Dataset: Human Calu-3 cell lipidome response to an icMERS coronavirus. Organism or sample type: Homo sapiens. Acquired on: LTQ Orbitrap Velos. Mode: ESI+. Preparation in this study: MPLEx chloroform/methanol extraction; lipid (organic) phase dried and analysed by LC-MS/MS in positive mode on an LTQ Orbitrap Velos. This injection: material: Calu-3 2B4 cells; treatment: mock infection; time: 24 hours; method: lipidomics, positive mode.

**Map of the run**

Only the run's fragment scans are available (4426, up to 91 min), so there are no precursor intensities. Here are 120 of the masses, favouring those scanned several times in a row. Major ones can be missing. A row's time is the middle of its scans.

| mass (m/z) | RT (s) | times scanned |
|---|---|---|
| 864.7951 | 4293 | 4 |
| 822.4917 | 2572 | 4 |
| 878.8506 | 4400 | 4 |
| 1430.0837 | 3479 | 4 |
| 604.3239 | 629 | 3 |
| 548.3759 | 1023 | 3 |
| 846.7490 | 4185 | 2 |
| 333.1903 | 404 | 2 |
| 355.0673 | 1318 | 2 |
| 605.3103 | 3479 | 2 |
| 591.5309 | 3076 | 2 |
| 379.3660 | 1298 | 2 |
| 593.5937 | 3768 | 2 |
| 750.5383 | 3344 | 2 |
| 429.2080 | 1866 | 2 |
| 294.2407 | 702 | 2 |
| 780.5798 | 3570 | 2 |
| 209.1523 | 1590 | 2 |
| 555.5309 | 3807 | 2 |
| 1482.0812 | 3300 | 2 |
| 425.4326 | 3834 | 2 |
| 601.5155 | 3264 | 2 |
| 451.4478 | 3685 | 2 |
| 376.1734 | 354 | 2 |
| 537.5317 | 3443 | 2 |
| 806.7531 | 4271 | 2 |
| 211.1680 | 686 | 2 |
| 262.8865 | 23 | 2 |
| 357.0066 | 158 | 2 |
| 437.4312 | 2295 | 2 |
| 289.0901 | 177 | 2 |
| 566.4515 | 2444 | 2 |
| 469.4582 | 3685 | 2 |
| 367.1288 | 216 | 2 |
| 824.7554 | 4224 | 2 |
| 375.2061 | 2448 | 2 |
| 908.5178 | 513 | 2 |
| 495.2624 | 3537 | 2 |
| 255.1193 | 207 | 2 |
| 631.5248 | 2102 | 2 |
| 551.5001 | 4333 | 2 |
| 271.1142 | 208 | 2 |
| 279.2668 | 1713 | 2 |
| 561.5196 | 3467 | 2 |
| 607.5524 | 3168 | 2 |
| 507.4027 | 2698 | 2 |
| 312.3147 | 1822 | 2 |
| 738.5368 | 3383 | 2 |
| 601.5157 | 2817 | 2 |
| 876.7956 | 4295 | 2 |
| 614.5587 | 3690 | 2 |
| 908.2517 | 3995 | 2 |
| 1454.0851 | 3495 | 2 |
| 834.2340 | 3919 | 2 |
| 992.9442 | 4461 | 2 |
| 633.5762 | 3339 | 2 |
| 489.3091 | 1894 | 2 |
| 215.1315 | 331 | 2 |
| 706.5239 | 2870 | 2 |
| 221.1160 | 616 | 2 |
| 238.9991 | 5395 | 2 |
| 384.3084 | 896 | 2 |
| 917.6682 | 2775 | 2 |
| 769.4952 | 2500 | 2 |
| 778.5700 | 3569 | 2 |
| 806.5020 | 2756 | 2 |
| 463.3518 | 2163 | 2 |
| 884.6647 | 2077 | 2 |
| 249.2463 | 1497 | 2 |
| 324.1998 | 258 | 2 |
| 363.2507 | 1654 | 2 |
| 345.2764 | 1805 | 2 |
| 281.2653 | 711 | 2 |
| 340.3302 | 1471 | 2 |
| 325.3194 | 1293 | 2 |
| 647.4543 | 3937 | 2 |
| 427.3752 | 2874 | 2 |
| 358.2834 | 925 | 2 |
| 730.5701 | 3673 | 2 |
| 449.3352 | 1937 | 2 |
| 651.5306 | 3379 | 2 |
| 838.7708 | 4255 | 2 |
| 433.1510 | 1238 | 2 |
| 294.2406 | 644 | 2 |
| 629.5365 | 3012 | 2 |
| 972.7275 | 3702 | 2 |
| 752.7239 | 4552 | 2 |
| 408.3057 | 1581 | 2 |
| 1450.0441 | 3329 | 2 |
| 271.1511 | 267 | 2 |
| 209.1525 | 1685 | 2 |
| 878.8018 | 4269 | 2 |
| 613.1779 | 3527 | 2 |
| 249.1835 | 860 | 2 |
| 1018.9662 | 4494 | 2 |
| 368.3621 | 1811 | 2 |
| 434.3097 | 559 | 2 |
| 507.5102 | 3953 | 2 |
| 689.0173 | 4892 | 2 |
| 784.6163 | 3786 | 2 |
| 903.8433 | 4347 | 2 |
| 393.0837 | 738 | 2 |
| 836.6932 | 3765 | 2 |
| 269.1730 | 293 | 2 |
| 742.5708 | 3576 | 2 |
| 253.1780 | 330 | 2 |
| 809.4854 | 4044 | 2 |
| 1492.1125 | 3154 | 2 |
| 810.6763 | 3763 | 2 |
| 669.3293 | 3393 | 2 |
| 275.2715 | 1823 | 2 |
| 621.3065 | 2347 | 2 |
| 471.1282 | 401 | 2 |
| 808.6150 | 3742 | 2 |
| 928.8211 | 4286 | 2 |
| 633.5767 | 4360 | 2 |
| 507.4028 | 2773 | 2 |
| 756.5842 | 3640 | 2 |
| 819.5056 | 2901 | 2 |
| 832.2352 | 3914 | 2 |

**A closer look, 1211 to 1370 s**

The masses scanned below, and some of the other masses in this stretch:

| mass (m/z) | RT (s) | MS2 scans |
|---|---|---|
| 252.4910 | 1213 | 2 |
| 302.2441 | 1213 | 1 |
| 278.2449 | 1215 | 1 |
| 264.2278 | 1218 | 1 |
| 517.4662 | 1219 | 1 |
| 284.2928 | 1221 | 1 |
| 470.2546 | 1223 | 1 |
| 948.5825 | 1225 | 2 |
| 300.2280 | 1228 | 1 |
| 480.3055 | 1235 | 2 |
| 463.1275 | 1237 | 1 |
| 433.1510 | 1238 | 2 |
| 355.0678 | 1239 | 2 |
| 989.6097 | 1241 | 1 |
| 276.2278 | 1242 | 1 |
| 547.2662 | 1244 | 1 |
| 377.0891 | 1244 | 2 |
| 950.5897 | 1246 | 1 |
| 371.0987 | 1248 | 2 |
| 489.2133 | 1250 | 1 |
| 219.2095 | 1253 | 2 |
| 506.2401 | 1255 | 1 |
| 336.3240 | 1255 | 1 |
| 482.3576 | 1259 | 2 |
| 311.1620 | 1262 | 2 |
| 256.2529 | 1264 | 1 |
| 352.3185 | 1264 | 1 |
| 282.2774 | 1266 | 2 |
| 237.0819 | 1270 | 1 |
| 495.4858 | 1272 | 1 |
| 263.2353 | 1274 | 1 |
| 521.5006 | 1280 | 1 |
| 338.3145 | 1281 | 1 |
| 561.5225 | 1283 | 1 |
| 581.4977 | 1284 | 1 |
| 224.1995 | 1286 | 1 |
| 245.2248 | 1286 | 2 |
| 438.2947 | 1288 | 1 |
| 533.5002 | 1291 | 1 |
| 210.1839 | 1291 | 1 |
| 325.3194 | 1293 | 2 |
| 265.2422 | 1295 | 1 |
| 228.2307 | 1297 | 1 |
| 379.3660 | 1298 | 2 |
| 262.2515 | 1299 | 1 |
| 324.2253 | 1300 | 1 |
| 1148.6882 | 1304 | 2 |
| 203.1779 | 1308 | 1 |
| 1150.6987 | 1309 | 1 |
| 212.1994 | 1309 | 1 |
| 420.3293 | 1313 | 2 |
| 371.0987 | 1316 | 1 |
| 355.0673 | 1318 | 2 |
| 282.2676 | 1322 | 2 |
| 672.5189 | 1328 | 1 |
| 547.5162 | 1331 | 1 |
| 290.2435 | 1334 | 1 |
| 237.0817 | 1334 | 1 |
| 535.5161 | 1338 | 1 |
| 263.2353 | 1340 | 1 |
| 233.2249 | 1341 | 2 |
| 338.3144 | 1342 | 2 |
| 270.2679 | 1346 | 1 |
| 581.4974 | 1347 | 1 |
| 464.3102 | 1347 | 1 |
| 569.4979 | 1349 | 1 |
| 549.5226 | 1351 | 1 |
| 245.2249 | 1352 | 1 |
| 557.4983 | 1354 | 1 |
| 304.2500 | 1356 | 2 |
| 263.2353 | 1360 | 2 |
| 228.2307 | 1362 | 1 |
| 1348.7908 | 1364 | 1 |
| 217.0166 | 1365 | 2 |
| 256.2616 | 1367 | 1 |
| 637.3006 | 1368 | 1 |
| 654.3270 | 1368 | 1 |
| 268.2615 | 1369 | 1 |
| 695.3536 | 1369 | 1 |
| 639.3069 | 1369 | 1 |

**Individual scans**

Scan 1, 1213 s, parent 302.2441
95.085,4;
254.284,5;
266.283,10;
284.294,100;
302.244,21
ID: Ion formula C18H33NNaO+; adduct and structure open. This ion alone may not settle the call. Much of the strong signal is not assigned to this ion.

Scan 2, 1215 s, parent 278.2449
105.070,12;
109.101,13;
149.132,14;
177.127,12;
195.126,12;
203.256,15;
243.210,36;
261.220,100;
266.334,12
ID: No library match. Tentative formulas, best first: C18H32NO+ 0.70. Top candidate: [M+H]+ of C18H31NO. Precursor loses NH3 to 261.220.

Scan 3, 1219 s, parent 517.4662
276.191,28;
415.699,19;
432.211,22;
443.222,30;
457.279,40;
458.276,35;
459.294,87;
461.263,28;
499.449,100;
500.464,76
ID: Best ion formula, uncertain: C31H62N2NaO2+. This ion alone may not settle the call.

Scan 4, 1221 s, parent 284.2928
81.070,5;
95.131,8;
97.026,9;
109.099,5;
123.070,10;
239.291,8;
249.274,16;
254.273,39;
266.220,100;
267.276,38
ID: Best ion formula, uncertain: C18H38NO+. Much of the strong signal is not assigned to this ion.

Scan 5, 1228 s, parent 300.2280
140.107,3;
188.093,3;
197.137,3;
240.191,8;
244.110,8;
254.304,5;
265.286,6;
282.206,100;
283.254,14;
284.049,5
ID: Ion formula C18H31NNaO+; adduct and structure open. This ion alone may not settle the call. Much of the strong signal is not assigned to this ion.

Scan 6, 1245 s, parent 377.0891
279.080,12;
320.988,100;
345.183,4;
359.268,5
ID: Probably not a sample metabolite as such: calcium adduct ion, CaC17H21O7+. A better scan would help confirm this. Confidence 0.77.

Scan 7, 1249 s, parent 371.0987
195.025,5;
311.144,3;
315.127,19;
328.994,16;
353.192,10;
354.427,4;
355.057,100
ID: Reads as siloxane background ion. A better scan would help confirm this. Confidence 0.93.

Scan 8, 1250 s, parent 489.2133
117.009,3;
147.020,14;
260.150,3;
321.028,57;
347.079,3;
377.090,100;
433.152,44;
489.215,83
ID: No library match. Tentative formulas, best first: C28H35NaO4P+ 0.17. Precursor loses C4H8 to 433.152.

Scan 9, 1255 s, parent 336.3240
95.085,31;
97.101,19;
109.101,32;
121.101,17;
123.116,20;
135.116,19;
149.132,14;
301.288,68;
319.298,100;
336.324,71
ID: A weak lead: FA 22:2 amide, C22H41NO, [M+H]+. Confidence 0.81.

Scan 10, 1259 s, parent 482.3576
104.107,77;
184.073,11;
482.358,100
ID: Probably LPC O-16:0, C24H52NO6P, as [M+H]+. Confidence 0.83.

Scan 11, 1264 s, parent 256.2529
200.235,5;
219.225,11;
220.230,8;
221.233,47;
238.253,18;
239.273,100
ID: Best ion formula, uncertain: C16H32NO+. What was isolated is the M+2 isotope of that ion.

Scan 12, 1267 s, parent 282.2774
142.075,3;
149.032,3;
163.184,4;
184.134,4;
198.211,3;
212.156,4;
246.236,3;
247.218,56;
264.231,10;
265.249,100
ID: Best ion formula, uncertain: C18H36NO+.

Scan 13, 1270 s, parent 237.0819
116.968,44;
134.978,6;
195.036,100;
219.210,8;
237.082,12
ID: Reads as inorganic or metal-containing ion. Confidence 0.93.

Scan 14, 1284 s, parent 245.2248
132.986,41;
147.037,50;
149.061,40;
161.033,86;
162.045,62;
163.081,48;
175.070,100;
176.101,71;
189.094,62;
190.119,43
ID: Best ion formula, uncertain: C18H29+. This ion alone may not settle the call. Much of the strong signal is not assigned to this ion.

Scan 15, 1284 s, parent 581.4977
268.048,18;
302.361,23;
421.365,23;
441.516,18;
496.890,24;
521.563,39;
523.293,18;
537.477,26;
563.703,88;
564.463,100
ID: Best ion formula, uncertain: C36H66N2NaO2+. This ion alone may not settle the call.

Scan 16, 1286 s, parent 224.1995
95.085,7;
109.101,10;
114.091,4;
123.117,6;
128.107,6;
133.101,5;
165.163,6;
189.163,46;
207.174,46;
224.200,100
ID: A weak lead: FA 14:2 amide, C14H25NO, [M+H]+. Confidence 0.75.

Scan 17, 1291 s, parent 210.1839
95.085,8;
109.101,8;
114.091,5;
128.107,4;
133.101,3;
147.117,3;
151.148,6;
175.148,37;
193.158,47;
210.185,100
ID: A weak lead: FA 13:2 amide, C13H23NO, [M+H]+. Confidence 0.68.

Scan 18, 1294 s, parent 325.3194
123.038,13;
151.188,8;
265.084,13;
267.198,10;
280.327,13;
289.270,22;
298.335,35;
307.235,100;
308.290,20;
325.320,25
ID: Best ion formula, uncertain: C20H41N2O+. A better scan would help confirm this. Much of the strong signal is not assigned to this ion.

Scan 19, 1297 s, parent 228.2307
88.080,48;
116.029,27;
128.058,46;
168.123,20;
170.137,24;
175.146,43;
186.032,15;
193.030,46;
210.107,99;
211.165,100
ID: Best ion formula, uncertain: C14H30NO+. A better scan would help confirm this. Much of the strong signal is not assigned to this ion.

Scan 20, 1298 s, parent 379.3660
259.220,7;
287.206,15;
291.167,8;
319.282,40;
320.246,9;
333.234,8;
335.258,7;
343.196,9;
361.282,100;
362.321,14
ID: Best ion formula, uncertain: C24H47N2O+. A better scan would help confirm this. Much of the strong signal is not assigned to this ion.

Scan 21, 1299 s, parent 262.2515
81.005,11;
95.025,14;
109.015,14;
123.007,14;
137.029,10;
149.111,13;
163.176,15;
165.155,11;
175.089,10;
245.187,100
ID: Ion formula C18H32N+; adduct and structure open. A better scan would help confirm this. Much of the strong signal is not assigned to this ion.

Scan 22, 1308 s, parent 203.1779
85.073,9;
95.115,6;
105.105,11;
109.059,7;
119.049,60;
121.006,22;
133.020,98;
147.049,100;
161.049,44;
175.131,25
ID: Ion formula C15H23+; adduct and structure open. A better scan would help confirm this. Much of the strong signal is not assigned to this ion.

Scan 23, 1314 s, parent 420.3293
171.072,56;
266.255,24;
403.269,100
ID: Best ion formula, uncertain: C22H46NO6+. A better scan would help confirm this. Much of the strong signal is not assigned to this ion.

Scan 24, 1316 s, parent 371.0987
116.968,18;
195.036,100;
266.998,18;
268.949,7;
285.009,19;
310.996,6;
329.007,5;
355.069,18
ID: Reads as siloxane background ion. A better scan would help confirm this. Confidence 0.93.

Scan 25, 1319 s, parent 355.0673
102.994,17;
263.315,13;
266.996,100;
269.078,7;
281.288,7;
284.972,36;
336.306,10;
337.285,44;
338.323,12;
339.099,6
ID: Reads as siloxane background ion. A better scan would help confirm this. Confidence 0.93.

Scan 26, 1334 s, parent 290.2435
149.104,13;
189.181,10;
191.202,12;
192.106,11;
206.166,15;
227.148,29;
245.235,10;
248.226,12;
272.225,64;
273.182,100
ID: Ion formula C17H33NNaO+; adduct and structure open. This ion alone may not settle the call. Much of the strong signal is not assigned to this ion.

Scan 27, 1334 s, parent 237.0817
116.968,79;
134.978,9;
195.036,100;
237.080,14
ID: Reads as inorganic or metal-containing ion. Confidence 0.93.

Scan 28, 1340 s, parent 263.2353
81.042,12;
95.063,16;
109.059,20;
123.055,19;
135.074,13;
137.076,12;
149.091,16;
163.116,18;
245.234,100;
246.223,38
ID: Ion formula C18H31O+; adduct and structure open. A better scan would help confirm this. Much of the strong signal is not assigned to this ion.

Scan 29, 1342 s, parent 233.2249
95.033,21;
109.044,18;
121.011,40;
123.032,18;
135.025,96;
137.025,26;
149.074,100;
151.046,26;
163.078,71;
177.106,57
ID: Ion formula C17H29+; adduct and structure open. A better scan would help confirm this. Much of the strong signal is not assigned to this ion.

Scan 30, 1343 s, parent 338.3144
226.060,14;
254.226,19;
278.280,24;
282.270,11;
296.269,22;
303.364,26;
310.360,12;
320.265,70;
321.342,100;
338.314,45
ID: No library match. No formula scored well. Precursor loses C3H6 to 296.269.

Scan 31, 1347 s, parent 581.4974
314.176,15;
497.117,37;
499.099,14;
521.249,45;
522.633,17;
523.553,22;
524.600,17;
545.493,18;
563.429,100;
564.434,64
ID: Best ion formula, uncertain: C36H66N2NaO2+. This ion alone may not settle the call. Much of the strong signal is not assigned to this ion.

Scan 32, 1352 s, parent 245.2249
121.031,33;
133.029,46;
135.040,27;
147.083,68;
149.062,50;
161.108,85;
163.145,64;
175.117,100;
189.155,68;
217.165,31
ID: Ion formula C18H29+; adduct and structure open. A better scan would help confirm this. Much of the strong signal is not assigned to this ion.

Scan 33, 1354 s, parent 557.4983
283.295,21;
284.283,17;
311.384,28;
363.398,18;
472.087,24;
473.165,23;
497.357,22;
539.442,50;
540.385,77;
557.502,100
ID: Best ion formula, uncertain: C34H66N2NaO2+. This ion alone may not settle the call. Much of the strong signal is not assigned to this ion.

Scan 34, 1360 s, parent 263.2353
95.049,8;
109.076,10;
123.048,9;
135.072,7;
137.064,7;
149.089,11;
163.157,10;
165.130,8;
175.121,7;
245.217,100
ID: Ion formula C18H31O+; adduct and structure open. A better scan would help confirm this. Much of the strong signal is not assigned to this ion.

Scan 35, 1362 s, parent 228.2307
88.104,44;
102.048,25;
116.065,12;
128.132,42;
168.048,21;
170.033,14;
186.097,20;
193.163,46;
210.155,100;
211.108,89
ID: Best ion formula, uncertain: C14H30NO+. Much of the strong signal is not assigned to this ion.

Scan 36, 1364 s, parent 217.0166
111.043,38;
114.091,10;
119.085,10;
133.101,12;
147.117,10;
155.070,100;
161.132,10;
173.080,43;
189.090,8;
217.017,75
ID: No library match. No formula scored well.

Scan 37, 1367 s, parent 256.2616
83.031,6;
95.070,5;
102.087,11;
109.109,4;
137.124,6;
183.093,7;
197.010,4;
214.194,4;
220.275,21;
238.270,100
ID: Best ion formula, uncertain: C16H34NO+. A better scan would help confirm this. Much of the strong signal is not assigned to this ion.

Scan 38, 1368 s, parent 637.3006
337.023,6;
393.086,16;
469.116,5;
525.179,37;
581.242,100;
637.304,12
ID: Best ion formula, uncertain: C33H51O8P2+. This ion alone may not settle the call. Confidence 0.71.

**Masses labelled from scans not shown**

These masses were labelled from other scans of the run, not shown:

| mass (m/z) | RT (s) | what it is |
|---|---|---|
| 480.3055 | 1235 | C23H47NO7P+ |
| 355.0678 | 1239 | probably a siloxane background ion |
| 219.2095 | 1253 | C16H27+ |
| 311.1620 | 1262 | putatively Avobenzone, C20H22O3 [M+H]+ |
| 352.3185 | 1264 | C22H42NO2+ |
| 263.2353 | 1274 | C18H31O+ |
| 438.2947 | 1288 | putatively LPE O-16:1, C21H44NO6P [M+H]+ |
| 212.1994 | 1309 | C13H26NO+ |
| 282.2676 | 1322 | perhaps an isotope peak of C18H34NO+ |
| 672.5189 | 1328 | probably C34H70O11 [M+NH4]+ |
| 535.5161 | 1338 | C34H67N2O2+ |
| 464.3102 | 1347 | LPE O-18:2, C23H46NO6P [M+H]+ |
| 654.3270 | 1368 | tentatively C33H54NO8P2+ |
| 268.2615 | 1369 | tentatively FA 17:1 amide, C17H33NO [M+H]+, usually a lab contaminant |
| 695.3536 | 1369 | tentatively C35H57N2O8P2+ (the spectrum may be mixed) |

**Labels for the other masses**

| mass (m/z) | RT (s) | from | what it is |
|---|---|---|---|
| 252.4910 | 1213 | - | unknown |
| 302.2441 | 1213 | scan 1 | probably C18H33NNaO+ (the spectrum may be mixed) |
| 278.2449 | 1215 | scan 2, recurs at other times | unknown (perhaps background, or a peak's tail) |
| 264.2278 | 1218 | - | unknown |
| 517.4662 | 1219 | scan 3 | tentatively C31H62N2NaO2+ |
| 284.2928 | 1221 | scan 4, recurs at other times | tentatively C18H38NO+ (the spectrum may be mixed) (perhaps background, or a peak's tail) |
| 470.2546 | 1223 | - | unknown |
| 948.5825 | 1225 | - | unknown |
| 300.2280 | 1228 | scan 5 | probably C18H31NNaO+ (the spectrum may be mixed) |
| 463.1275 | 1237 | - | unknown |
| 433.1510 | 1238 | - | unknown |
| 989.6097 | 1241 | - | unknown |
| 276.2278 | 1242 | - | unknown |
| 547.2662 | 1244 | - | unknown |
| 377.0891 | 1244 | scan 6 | probably a calcium adduct ion |
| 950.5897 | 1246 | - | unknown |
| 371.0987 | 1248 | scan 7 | probably a siloxane background ion |
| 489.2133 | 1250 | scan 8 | unknown |
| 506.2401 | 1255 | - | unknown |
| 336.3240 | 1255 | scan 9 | tentatively FA 22:2 amide, C22H41NO [M+H]+, usually a lab contaminant |
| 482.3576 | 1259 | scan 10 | likely LPC O-16:0, C24H52NO6P [M+H]+ |
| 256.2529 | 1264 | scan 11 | perhaps an isotope peak of C16H32NO+ |
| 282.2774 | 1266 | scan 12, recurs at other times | tentatively C18H36NO+ (perhaps background, or a peak's tail) |
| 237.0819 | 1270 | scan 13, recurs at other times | probably an inorganic or metal-containing ion (perhaps background, or a peak's tail) |
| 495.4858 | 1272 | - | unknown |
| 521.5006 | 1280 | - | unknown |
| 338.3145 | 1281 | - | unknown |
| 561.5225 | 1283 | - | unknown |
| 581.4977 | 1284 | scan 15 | tentatively C36H66N2NaO2+ |
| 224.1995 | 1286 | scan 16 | tentatively FA 14:2 amide, C14H25NO [M+H]+ |
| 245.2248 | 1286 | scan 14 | tentatively C18H29+ (the spectrum may be mixed) |
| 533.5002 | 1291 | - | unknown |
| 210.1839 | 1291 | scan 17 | tentatively FA 13:2 amide, C13H23NO [M+H]+ |
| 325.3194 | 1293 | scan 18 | tentatively C20H41N2O+ (the spectrum may be mixed) |
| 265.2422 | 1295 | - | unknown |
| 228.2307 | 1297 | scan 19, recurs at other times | tentatively C14H30NO+ (the spectrum may be mixed) (perhaps background, or a peak's tail) |
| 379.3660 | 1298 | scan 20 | tentatively C24H47N2O+ (the spectrum may be mixed) |
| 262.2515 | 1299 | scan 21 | probably C18H32N+ (the spectrum may be mixed) |
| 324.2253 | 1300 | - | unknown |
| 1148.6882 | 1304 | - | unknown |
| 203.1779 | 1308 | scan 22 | probably C15H23+ (the spectrum may be mixed) |
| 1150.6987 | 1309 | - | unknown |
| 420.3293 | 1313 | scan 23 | tentatively C22H46NO6+ (the spectrum may be mixed) |
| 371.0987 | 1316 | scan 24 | probably a siloxane background ion |
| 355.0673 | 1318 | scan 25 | probably a siloxane background ion |
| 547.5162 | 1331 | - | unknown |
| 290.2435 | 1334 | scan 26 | probably C17H33NNaO+ (the spectrum may be mixed) |
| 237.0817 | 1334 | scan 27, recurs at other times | probably an inorganic or metal-containing ion (perhaps background, or a peak's tail) |
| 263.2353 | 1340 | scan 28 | probably C18H31O+ (the spectrum may be mixed) |
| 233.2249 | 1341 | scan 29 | probably C17H29+ (the spectrum may be mixed) |
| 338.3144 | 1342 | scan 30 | unknown |
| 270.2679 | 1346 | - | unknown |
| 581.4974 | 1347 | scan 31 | tentatively C36H66N2NaO2+ (the spectrum may be mixed) |
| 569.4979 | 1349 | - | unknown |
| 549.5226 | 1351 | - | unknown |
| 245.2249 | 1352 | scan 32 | probably C18H29+ (the spectrum may be mixed) |
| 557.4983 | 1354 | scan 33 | tentatively C34H66N2NaO2+ (the spectrum may be mixed) |
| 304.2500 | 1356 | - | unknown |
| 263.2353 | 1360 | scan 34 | probably C18H31O+ (the spectrum may be mixed) |
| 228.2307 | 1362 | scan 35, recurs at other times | tentatively C14H30NO+ (the spectrum may be mixed) (perhaps background, or a peak's tail) |
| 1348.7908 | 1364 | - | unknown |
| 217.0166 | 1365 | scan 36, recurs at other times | unknown (perhaps background, or a peak's tail) |
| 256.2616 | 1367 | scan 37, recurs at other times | tentatively C16H34NO+ (the spectrum may be mixed) (perhaps background, or a peak's tail) |
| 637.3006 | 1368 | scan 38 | tentatively C33H51O8P2+ |
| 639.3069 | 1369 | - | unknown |